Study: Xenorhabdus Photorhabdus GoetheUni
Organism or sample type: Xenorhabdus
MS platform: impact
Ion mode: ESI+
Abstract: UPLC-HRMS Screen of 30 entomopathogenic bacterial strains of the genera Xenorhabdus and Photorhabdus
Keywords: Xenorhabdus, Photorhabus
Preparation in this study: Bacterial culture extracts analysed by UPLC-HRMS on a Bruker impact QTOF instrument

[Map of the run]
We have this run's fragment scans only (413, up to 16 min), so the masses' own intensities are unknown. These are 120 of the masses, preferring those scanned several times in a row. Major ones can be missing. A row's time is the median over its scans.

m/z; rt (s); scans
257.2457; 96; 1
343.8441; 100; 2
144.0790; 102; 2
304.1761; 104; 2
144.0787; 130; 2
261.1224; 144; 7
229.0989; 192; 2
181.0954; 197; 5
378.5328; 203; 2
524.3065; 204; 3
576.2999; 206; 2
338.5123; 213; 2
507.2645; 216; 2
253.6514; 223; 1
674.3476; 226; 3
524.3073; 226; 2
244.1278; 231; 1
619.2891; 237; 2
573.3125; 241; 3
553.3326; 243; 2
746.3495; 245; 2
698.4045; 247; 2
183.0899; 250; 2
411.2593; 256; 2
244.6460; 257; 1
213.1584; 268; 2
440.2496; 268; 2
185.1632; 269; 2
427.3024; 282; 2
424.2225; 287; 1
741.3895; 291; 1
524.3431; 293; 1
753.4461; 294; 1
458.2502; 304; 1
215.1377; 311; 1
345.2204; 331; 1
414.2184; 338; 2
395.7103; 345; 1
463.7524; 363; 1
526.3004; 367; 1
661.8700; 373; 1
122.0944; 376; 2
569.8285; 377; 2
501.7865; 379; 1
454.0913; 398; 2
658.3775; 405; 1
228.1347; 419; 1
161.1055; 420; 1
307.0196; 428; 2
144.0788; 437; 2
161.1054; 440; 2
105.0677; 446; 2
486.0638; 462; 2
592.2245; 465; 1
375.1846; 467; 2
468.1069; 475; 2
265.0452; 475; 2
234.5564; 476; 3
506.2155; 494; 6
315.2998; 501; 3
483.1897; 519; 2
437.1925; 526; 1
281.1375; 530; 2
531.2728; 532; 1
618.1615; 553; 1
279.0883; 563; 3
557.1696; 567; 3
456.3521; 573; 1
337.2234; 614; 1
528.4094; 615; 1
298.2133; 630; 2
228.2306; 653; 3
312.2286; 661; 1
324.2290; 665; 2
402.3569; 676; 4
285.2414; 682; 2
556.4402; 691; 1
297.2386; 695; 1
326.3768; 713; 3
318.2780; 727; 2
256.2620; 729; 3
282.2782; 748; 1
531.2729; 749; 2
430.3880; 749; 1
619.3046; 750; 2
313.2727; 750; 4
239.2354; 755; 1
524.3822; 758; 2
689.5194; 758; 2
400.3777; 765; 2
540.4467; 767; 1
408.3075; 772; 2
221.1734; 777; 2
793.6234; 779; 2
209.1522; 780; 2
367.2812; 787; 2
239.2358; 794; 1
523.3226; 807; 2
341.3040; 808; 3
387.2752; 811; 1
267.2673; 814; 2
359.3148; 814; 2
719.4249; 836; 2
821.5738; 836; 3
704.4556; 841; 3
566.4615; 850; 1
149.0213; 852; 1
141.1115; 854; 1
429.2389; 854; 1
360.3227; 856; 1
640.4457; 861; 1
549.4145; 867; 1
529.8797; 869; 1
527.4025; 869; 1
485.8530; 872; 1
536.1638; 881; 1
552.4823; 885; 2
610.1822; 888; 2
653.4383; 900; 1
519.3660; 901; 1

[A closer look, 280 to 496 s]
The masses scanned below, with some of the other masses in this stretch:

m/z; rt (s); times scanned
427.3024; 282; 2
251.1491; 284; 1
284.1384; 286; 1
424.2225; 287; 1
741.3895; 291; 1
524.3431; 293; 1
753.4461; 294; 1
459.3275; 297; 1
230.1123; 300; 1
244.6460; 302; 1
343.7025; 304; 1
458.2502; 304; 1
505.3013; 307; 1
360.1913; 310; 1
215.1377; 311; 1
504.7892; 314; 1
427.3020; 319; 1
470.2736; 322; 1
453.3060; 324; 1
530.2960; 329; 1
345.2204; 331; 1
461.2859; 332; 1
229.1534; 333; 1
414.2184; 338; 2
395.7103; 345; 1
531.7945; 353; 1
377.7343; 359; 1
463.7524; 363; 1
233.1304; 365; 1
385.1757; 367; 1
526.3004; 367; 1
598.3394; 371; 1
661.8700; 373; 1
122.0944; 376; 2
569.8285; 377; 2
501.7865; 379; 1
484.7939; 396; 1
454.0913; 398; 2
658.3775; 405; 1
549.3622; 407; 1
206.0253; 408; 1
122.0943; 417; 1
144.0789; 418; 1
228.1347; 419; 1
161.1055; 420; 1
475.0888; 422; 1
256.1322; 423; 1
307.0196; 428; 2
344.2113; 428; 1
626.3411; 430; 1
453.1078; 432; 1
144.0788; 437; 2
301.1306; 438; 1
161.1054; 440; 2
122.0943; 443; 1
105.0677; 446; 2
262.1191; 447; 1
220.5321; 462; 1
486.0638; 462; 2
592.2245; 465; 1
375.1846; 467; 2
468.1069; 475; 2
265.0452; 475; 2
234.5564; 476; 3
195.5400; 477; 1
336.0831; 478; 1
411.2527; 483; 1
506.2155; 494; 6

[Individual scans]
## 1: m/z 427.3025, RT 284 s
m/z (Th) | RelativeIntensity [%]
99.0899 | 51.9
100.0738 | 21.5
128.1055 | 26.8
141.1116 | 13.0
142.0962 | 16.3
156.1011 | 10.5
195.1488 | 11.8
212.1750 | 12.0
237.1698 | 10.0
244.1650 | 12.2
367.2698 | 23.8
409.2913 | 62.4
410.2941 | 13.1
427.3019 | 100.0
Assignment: [M+H]+ of C20H38N6O4; probably leupeptin, CC(=O)NC(CC(C)C)C(=O)NC(CC(C)C)C(=O)NC(C=O)CCCNC(=N)N or a near isomer.
Candidates for C20H38N6O4 [M+H]+, with the chance of each: leupeptin, CC(=O)NC(CC(C)C)C(=O)NC(CC(C)C)C(=O)NC(C=O)CCCNC(=N)N 23%; Acetyl-leucyl-isoleucyl-argininal, CCC(C)C(NC(=O)C(CC(C)C)NC(C)=O)C(=O)NC(C=O)CCCNC(=N)N 3%; something else 74%
Peaks: 99.0899 = C5H11N2+; 100.0738 = C5H10NO+; 128.1055 = C7H14NO+; 141.1116 = C6H13N4+; 142.0962 = C6H12N3O+; 156.1011 = C8H14NO2+; 195.1488 = C11H19N2O+; 212.1750 = C11H22N3O+; 237.1698 = C12H21N4O+; 244.1650 = C11H22N3O3+; 367.2698 = C19H35N4O3+ loss of CH4N2O; 409.2913 = C20H37N6O3+ loss of H2O; 427.3019 = C20H39N6O4+ precursor

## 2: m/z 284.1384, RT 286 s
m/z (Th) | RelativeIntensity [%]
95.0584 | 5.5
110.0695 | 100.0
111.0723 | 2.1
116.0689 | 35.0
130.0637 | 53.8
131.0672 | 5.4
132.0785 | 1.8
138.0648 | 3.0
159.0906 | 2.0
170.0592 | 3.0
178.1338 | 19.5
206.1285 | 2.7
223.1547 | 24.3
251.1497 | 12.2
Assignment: [M+H]+ of C16H17N3O2; probably cyclo(L-Trp-L-Pro), O=C1NC(Cc2c[nH]c3ccccc23)C(=O)N2CCCC12 or a near isomer. Likely class: Carboxylic acids and derivatives.
Peaks: 95.0584 = C5H7N2+; 110.0695 = C5H8N3+; 116.0689 = C5H10NO2+; 130.0637 = C9H8N+

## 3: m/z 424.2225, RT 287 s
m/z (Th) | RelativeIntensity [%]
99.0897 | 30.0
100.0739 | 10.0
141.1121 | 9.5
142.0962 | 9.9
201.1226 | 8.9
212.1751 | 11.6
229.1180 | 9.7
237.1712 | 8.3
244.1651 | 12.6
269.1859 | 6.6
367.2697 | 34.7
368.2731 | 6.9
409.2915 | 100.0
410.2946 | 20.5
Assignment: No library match. No formula scored well. Fragments with one fitting formula: 99.0897 C5H11N2+.

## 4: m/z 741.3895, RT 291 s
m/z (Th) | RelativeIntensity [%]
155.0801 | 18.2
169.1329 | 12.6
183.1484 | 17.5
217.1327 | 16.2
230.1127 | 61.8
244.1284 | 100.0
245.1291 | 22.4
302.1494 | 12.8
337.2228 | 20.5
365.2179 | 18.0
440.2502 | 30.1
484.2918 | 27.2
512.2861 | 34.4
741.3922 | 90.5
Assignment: [M+H]+ of C36H52N8O9; a weak lead is CCC(C)C(NC(=O)C1CCCN1C(=O)CNC(=O)C1CCCN1C(=O)C(N)Cc1ccccc1)C(=O)N1CCCC1C(=O)NC(CC(N)=O)C(=O)O or something close to it.
Candidates for C36H52N8O9 [M+H]+, with the chance of each: CCC(C)C(NC(=O)C1CCCN1C(=O)CNC(=O)C1CCCN1C(=O)C(N)Cc1ccccc1)C(=O)N1CCCC1C(=O)NC(CC(N)=O)C(=O)O 15%; something else 85%
Peaks: 155.0801 = C7H11N2O2+; 169.1329 = C9H17N2O+; 183.1484 = C10H19N2O+; 217.1327 = C13H17N2O+; 741.3922 = C36H53N8O9+ precursor

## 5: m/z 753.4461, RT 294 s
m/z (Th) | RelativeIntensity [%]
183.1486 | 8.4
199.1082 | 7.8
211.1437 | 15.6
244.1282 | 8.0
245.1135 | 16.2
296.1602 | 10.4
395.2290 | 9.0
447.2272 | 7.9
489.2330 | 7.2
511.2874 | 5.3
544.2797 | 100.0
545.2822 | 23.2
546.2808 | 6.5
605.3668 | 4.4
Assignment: Likely formula C35H60N8O10 ([M+H]+, ion C35H61N8O10+). A better scan would help confirm this.
Peaks: 183.1486 = C10H19N2O+

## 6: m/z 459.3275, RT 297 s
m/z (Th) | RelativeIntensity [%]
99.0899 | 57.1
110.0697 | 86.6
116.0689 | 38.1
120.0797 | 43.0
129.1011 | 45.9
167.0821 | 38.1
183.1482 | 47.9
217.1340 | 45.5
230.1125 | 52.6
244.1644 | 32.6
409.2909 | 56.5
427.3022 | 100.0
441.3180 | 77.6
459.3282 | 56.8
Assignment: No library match. Tentative formulas, best first: C21H43N6O5+, score 0.17; C26H43N4O3+, score 0.16. Neutral losses: H2O to 441.3180, CH4O to 427.3022. Fragments with one fitting formula: 116.0689 C5H10NO2+, 99.0899 C5H11N2+.

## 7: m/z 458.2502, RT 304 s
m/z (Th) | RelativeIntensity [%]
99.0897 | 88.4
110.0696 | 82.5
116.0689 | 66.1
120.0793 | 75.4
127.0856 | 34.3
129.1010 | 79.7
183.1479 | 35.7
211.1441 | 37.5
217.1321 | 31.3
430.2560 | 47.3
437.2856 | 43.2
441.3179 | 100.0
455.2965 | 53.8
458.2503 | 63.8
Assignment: Ion formula probably C22H32N7O4+. A better scan would help confirm this.
Peaks: 99.0897 = C5H11N2+; 110.0696 = C5H8N3+; 116.0689 = C5H10NO2+; 120.0793 = C8H10N+; 127.0856 = C6H11N2O+; 129.1010 = C6H13N2O+; 183.1479 = C10H19N2O+; 217.1321 = C13H17N2O+; 430.2560 = C21H32N7O3+ loss of CO; 458.2503 = C22H32N7O4+ precursor

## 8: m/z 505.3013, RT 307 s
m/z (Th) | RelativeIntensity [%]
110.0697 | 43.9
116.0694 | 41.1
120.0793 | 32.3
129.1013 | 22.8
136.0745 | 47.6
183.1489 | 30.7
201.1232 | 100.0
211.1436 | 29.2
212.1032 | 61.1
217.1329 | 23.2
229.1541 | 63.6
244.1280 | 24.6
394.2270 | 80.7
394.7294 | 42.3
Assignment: Ion formula probably C26H41N4O6+.
Peaks: 110.0697 = C5H8N3+; 116.0694 = C5H10NO2+; 120.0793 = C8H10N+; 129.1013 = C6H13N2O+; 136.0745 = C8H10NO+; 183.1489 = C10H19N2O+; 211.1436 = C11H19N2O2+; 217.1329 = C13H17N2O+; 394.2270 = C20H32N3O5+

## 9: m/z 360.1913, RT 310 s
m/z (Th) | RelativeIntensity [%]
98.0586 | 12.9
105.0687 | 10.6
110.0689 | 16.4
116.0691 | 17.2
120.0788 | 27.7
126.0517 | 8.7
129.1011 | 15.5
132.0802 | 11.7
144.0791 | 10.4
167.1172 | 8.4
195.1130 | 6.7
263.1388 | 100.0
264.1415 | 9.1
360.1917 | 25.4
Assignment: Likely formula C19H25N3O4 ([M+H]+, ion C19H26N3O4+). A better scan would help confirm this.
Candidates for C19H25N3O4 [M+H]+, with the chance of each: Pro-Pro-Phe, O=C(O)C(Cc1ccccc1)NC(=O)C1CCCN1C(=O)C1CCCN1 25%; Pro-Phe-Pro, O=C(NC(Cc1ccccc1)C(=O)N1CCCC1C(=O)O)C1CCCN1 6%; Phe-Pro-Pro, NC(Cc1ccccc1)C(=O)N1CCCC1C(=O)N1CCCC1C(=O)O 4%; something else 65%
Peaks: 98.0586 = C5H8NO+; 105.0687 = C8H9+; 110.0689 = C5H8N3+; 116.0691 = C5H10NO2+; 120.0788 = C8H10N+; 129.1011 = C6H13N2O+; 132.0802 = C9H10N+; 144.0791 = C10H10N+; 167.1172 = C9H15N2O+; 360.1917 = C19H26N3O4+ precursor

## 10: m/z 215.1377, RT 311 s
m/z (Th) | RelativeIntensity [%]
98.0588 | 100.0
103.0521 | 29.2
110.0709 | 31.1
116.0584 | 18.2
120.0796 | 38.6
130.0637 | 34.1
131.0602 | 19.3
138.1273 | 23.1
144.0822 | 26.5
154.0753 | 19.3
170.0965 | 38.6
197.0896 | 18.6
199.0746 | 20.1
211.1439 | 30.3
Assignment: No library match. No formula scored well. Fragments with one fitting formula: 138.1273 C9H16N+.

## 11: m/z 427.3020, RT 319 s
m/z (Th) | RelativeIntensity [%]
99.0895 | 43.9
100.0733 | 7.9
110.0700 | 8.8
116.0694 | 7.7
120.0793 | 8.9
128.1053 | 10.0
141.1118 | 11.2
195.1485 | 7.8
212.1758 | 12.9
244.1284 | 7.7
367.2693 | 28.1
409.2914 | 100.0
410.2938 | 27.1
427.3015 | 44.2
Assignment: [M+H]+ of C20H38N6O4; probably leupeptin, CC(=O)NC(CC(C)C)C(=O)NC(CC(C)C)C(=O)NC(C=O)CCCNC(=N)N or a near isomer. Likely class: Carboxylic acids and derivatives.
Candidates for C20H38N6O4 [M+H]+, with the chance of each: leupeptin, CC(=O)NC(CC(C)C)C(=O)NC(CC(C)C)C(=O)NC(C=O)CCCNC(=N)N 23%; Acetyl-leucyl-isoleucyl-argininal, CCC(C)C(NC(=O)C(CC(C)C)NC(C)=O)C(=O)NC(C=O)CCCNC(=N)N 3%; something else 74%
Peaks: 99.0895 = C5H11N2+; 110.0700 = C5H8N3+; 116.0694 = C5H10NO2+; 120.0793 = C8H10N+; 128.1053 = C7H14NO+; 141.1118 = C6H13N4+; 195.1485 = C11H19N2O+; 244.1284 = C10H18N3O4+; 367.2693 = C19H35N4O3+ loss of CH4N2O; 409.2914 = C20H37N6O3+ loss of H2O; 427.3015 = C20H39N6O4+ precursor

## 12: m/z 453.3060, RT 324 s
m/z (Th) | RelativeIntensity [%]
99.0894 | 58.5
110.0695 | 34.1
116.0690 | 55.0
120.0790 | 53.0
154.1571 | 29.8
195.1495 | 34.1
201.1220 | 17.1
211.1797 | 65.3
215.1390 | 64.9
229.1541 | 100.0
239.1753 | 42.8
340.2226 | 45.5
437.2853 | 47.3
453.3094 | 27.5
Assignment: Likely formula C23H40N4O5 ([M+H]+, ion C23H41N4O5+). A better scan would help confirm this.
Peaks: 99.0894 = C5H11N2+; 110.0695 = C5H8N3+; 116.0690 = C5H10NO2+; 120.0790 = C8H10N+; 154.1571 = C10H20N+; 195.1495 = C11H19N2O+; 201.1220 = C9H17N2O3+; 211.1797 = C12H23N2O+

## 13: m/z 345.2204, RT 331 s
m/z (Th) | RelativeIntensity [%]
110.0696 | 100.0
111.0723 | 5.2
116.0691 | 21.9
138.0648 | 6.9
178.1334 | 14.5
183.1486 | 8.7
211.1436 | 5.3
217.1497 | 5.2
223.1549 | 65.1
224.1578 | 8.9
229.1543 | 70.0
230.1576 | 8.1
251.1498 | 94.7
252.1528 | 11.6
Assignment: Probably not a sample metabolite as such: magnesium adduct ion, MgC13H34N2O5Na+.

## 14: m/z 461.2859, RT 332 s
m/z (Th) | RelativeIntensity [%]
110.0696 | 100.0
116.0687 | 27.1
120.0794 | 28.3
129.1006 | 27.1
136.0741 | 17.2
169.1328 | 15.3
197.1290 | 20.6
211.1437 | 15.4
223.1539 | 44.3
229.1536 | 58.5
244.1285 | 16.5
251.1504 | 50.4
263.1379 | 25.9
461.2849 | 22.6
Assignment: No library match. No formula scored well. Fragments with one fitting formula: 116.0687 C5H10NO2+.

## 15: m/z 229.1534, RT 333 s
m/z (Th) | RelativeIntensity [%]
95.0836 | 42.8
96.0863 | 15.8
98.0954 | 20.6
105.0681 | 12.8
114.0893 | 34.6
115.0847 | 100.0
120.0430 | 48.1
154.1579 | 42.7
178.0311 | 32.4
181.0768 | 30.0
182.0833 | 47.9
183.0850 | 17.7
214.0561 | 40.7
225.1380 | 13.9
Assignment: Ion formula probably C11H21N2O3+.
Peaks: 95.0836 = C7H11+; 98.0954 = C6H12N+; 105.0681 = C8H9+; 114.0893 = C6H12NO+; 115.0847 = C5H11N2O+; 120.0430 = C7H6NO+; 154.1579 = C10H20N+ loss of CHNO3

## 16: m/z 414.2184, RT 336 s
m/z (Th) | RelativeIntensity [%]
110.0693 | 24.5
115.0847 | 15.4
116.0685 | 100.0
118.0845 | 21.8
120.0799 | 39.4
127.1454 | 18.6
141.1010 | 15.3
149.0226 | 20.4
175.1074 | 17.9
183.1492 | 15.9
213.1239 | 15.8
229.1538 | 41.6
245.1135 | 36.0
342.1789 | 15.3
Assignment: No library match. No formula scored well. Fragments with one fitting formula: 127.1454 C9H19+, 118.0845 C5H12NO2+, 116.0685 C5H10NO2+, 115.0847 C5H11N2O+.

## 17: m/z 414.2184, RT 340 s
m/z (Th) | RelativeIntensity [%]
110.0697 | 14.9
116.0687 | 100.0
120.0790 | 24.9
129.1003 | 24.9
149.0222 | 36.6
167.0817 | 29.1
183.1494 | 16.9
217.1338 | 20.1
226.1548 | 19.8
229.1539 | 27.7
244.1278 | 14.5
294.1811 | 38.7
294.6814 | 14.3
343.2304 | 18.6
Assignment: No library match. Tentative formulas, best first: C23H32N3O2S+, score 0.19. Fragments with one fitting formula: 116.0687 C5H10NO2+.

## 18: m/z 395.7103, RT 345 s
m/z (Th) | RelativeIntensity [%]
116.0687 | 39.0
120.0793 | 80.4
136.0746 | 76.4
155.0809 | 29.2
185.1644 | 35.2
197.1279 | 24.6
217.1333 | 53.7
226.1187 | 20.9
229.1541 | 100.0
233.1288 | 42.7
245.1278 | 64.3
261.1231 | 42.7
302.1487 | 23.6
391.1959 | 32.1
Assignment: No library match. No formula scored well. Fragments with one fitting formula: 116.0687 C5H10NO2+.

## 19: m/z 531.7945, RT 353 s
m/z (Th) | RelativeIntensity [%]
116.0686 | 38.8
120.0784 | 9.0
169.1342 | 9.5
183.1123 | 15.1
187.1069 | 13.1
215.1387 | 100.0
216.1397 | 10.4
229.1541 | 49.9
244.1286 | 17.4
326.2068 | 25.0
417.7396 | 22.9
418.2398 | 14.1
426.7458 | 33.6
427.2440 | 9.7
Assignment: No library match. No formula scored well. Fragments with one fitting formula: 116.0686 C5H10NO2+.

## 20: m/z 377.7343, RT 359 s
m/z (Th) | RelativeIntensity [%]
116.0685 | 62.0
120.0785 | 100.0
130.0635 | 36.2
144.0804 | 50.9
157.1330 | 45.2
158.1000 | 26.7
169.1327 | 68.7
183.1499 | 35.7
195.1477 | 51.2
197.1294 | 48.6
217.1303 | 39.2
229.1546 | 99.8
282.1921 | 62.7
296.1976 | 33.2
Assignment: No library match. No formula scored well. Fragments with one fitting formula: 116.0685 C5H10NO2+.

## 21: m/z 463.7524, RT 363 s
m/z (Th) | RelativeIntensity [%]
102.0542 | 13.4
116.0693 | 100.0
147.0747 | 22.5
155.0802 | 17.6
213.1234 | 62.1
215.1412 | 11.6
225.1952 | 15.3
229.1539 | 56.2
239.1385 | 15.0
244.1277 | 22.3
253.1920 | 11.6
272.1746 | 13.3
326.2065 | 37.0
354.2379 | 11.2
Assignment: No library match. No formula scored well. Fragments with one fitting formula: 116.0693 C5H10NO2+, 102.0542 C4H8NO2+.

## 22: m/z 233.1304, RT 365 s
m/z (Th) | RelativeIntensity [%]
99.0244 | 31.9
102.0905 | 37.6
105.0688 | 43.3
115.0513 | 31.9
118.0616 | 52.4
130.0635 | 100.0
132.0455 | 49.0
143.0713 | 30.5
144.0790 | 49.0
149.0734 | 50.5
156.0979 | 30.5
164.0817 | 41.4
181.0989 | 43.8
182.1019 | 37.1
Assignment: Ion formula probably C10H21N2O2S+. The call may need more than this one scan. Much of the strong signal is not assigned to this ion.

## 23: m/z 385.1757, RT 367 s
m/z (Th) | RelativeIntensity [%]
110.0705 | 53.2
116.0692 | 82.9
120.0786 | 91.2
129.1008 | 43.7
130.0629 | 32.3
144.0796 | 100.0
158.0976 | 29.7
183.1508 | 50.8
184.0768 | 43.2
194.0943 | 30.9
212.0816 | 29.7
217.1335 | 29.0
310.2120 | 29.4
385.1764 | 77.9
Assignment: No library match. Tentative formulas, best first: C18H29N2O5S+, score 0.26. Fragments with one fitting formula: 116.0692 C5H10NO2+.

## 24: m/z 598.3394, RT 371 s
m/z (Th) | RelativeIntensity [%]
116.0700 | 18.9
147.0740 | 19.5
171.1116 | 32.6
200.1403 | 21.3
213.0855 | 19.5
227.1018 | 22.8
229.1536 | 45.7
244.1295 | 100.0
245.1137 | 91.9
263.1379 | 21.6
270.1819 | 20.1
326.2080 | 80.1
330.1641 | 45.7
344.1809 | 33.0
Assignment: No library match. No formula scored well. Fragments with one fitting formula: 116.0700 C5H10NO2+.

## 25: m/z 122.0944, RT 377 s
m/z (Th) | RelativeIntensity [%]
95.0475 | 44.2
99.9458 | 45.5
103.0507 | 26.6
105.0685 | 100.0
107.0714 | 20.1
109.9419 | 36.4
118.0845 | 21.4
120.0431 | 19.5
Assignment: Ion formula probably C8H12N+. A better scan would help confirm this. Much of the strong signal is not assigned to this ion.

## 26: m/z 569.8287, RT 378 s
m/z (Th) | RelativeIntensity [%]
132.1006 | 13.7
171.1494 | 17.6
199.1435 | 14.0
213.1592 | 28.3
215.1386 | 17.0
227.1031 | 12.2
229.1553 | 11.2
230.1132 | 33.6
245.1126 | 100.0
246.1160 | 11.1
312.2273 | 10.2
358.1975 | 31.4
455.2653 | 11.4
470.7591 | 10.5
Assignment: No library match. No formula scored well. Fragments with one fitting formula: 171.1494 C9H19N2O+.

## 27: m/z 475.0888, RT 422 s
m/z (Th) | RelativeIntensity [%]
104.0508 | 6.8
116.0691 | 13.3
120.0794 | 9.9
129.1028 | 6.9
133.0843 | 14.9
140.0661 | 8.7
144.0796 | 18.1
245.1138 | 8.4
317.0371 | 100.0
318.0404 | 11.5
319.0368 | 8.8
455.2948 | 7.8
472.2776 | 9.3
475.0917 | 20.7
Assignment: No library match. No formula scored well. Fragments with one fitting formula: 129.1028 C6H13N2O+, 116.0691 C5H10NO2+.

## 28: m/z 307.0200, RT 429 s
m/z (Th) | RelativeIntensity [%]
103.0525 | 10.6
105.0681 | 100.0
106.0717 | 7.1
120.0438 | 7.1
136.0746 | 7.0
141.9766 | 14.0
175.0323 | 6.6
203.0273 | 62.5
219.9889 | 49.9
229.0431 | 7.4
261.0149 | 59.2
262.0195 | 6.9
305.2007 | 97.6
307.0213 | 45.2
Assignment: The ion is C13H11N2O3S2+.

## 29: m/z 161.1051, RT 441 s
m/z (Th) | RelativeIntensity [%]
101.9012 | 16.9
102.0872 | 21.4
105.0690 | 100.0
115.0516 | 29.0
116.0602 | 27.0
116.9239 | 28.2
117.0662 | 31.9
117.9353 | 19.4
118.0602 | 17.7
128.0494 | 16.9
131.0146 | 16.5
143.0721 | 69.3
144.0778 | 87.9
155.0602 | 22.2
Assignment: Ion formula probably C10H13N2+. Much of the strong signal is not assigned to this ion.

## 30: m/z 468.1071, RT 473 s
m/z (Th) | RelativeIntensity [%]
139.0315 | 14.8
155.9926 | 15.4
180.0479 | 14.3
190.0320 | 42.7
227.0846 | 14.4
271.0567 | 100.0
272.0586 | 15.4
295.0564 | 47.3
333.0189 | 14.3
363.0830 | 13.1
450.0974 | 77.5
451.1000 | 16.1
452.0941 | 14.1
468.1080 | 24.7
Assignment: Ion formula probably C20H26N3O4S3+.
Candidates for C20H25N3O4S3 [M+H]+, with the chance of each: COC(=O)C1(C)CSC(CC(O)C2CSC(C3CSC(c4ccccc4O)=N3)N2)=N1 (in silico) 11%; something else 89%
Peaks: 139.0315 = C6H7N2S+; 155.9926 = C6H6NS2+; 450.0974 = C20H24N3O3S3+ loss of H2O; 468.1080 = C20H26N3O4S3+ precursor

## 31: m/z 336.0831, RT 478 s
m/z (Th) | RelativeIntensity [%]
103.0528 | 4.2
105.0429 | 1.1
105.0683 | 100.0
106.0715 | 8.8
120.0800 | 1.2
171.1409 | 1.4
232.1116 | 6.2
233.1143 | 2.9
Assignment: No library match. Tentative formulas, best first: C15H18N3O2S2+, score 0.35; C11H18N3O7S+, score 0.09.

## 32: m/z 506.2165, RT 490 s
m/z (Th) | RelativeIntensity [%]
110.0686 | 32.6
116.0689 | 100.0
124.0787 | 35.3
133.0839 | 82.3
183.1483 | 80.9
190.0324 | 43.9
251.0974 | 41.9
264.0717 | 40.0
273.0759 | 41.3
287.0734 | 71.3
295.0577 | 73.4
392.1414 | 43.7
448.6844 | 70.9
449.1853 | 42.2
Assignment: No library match. No formula scored well. Fragments with one fitting formula: 116.0689 C5H10NO2+.

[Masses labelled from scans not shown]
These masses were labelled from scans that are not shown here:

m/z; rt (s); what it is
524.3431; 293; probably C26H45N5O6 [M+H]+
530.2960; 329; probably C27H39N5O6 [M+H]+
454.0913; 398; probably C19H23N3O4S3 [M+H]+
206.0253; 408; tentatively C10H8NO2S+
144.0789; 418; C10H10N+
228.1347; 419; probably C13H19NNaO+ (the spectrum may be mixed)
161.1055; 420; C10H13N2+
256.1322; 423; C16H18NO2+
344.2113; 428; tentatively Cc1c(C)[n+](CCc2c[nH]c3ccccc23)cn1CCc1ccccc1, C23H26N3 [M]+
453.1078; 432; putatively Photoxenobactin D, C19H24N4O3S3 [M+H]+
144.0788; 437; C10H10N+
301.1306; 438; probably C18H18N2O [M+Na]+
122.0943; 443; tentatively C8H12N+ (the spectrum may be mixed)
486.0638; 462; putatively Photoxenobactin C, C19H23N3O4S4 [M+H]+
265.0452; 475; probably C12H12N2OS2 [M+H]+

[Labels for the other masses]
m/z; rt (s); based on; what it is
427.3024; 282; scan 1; likely leupeptin or an isomer, C20H38N6O4 [M+H]+
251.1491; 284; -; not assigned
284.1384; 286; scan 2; likely cyclo(L-Trp-L-Pro) or an isomer, C16H17N3O2 [M+H]+
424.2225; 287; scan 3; not assigned
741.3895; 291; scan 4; tentatively CCC(C)C(NC(=O)C1CCCN1C(=O)CNC(=O)C1CCCN1C(=O)C(N)Cc1ccccc1)C(=O)N1CCCC1C(=O)NC(CC(N)=O)C(=O)O or an isomer, C36H52N8O9 [M+H]+
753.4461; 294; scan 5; probably C35H60N8O10 [M+H]+
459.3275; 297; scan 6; not assigned
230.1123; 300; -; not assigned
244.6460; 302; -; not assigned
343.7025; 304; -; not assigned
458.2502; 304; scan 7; tentatively C22H32N7O4+
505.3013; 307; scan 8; tentatively C26H41N4O6+
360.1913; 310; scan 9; probably C19H25N3O4 [M+H]+
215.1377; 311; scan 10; not assigned
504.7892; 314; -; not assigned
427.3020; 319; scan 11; likely leupeptin or an isomer, C20H38N6O4 [M+H]+
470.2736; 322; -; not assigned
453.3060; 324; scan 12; probably C23H40N4O5 [M+H]+
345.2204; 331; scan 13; probably a magnesium adduct ion
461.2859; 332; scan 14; not assigned
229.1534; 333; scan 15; tentatively C11H21N2O3+
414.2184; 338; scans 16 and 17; not assigned
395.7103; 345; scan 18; not assigned
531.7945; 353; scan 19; not assigned
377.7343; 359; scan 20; not assigned
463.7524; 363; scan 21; not assigned
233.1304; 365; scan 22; tentatively C10H21N2O2S+ (the spectrum may be mixed)
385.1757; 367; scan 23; not assigned
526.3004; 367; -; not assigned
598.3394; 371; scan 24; not assigned
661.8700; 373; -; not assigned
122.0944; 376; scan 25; tentatively C8H12N+ (the spectrum may be mixed)
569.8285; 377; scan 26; not assigned
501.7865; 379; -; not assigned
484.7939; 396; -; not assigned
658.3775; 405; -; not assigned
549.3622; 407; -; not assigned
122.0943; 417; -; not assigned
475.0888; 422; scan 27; not assigned
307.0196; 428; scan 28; probably C13H11N2O3S2+
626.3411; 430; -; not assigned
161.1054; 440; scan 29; tentatively C10H13N2+ (the spectrum may be mixed)
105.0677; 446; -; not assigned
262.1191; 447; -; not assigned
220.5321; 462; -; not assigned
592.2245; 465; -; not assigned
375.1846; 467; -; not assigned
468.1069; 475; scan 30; tentatively C20H26N3O4S3+
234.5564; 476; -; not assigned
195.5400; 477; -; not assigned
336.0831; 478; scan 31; not assigned
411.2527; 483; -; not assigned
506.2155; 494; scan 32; not assigned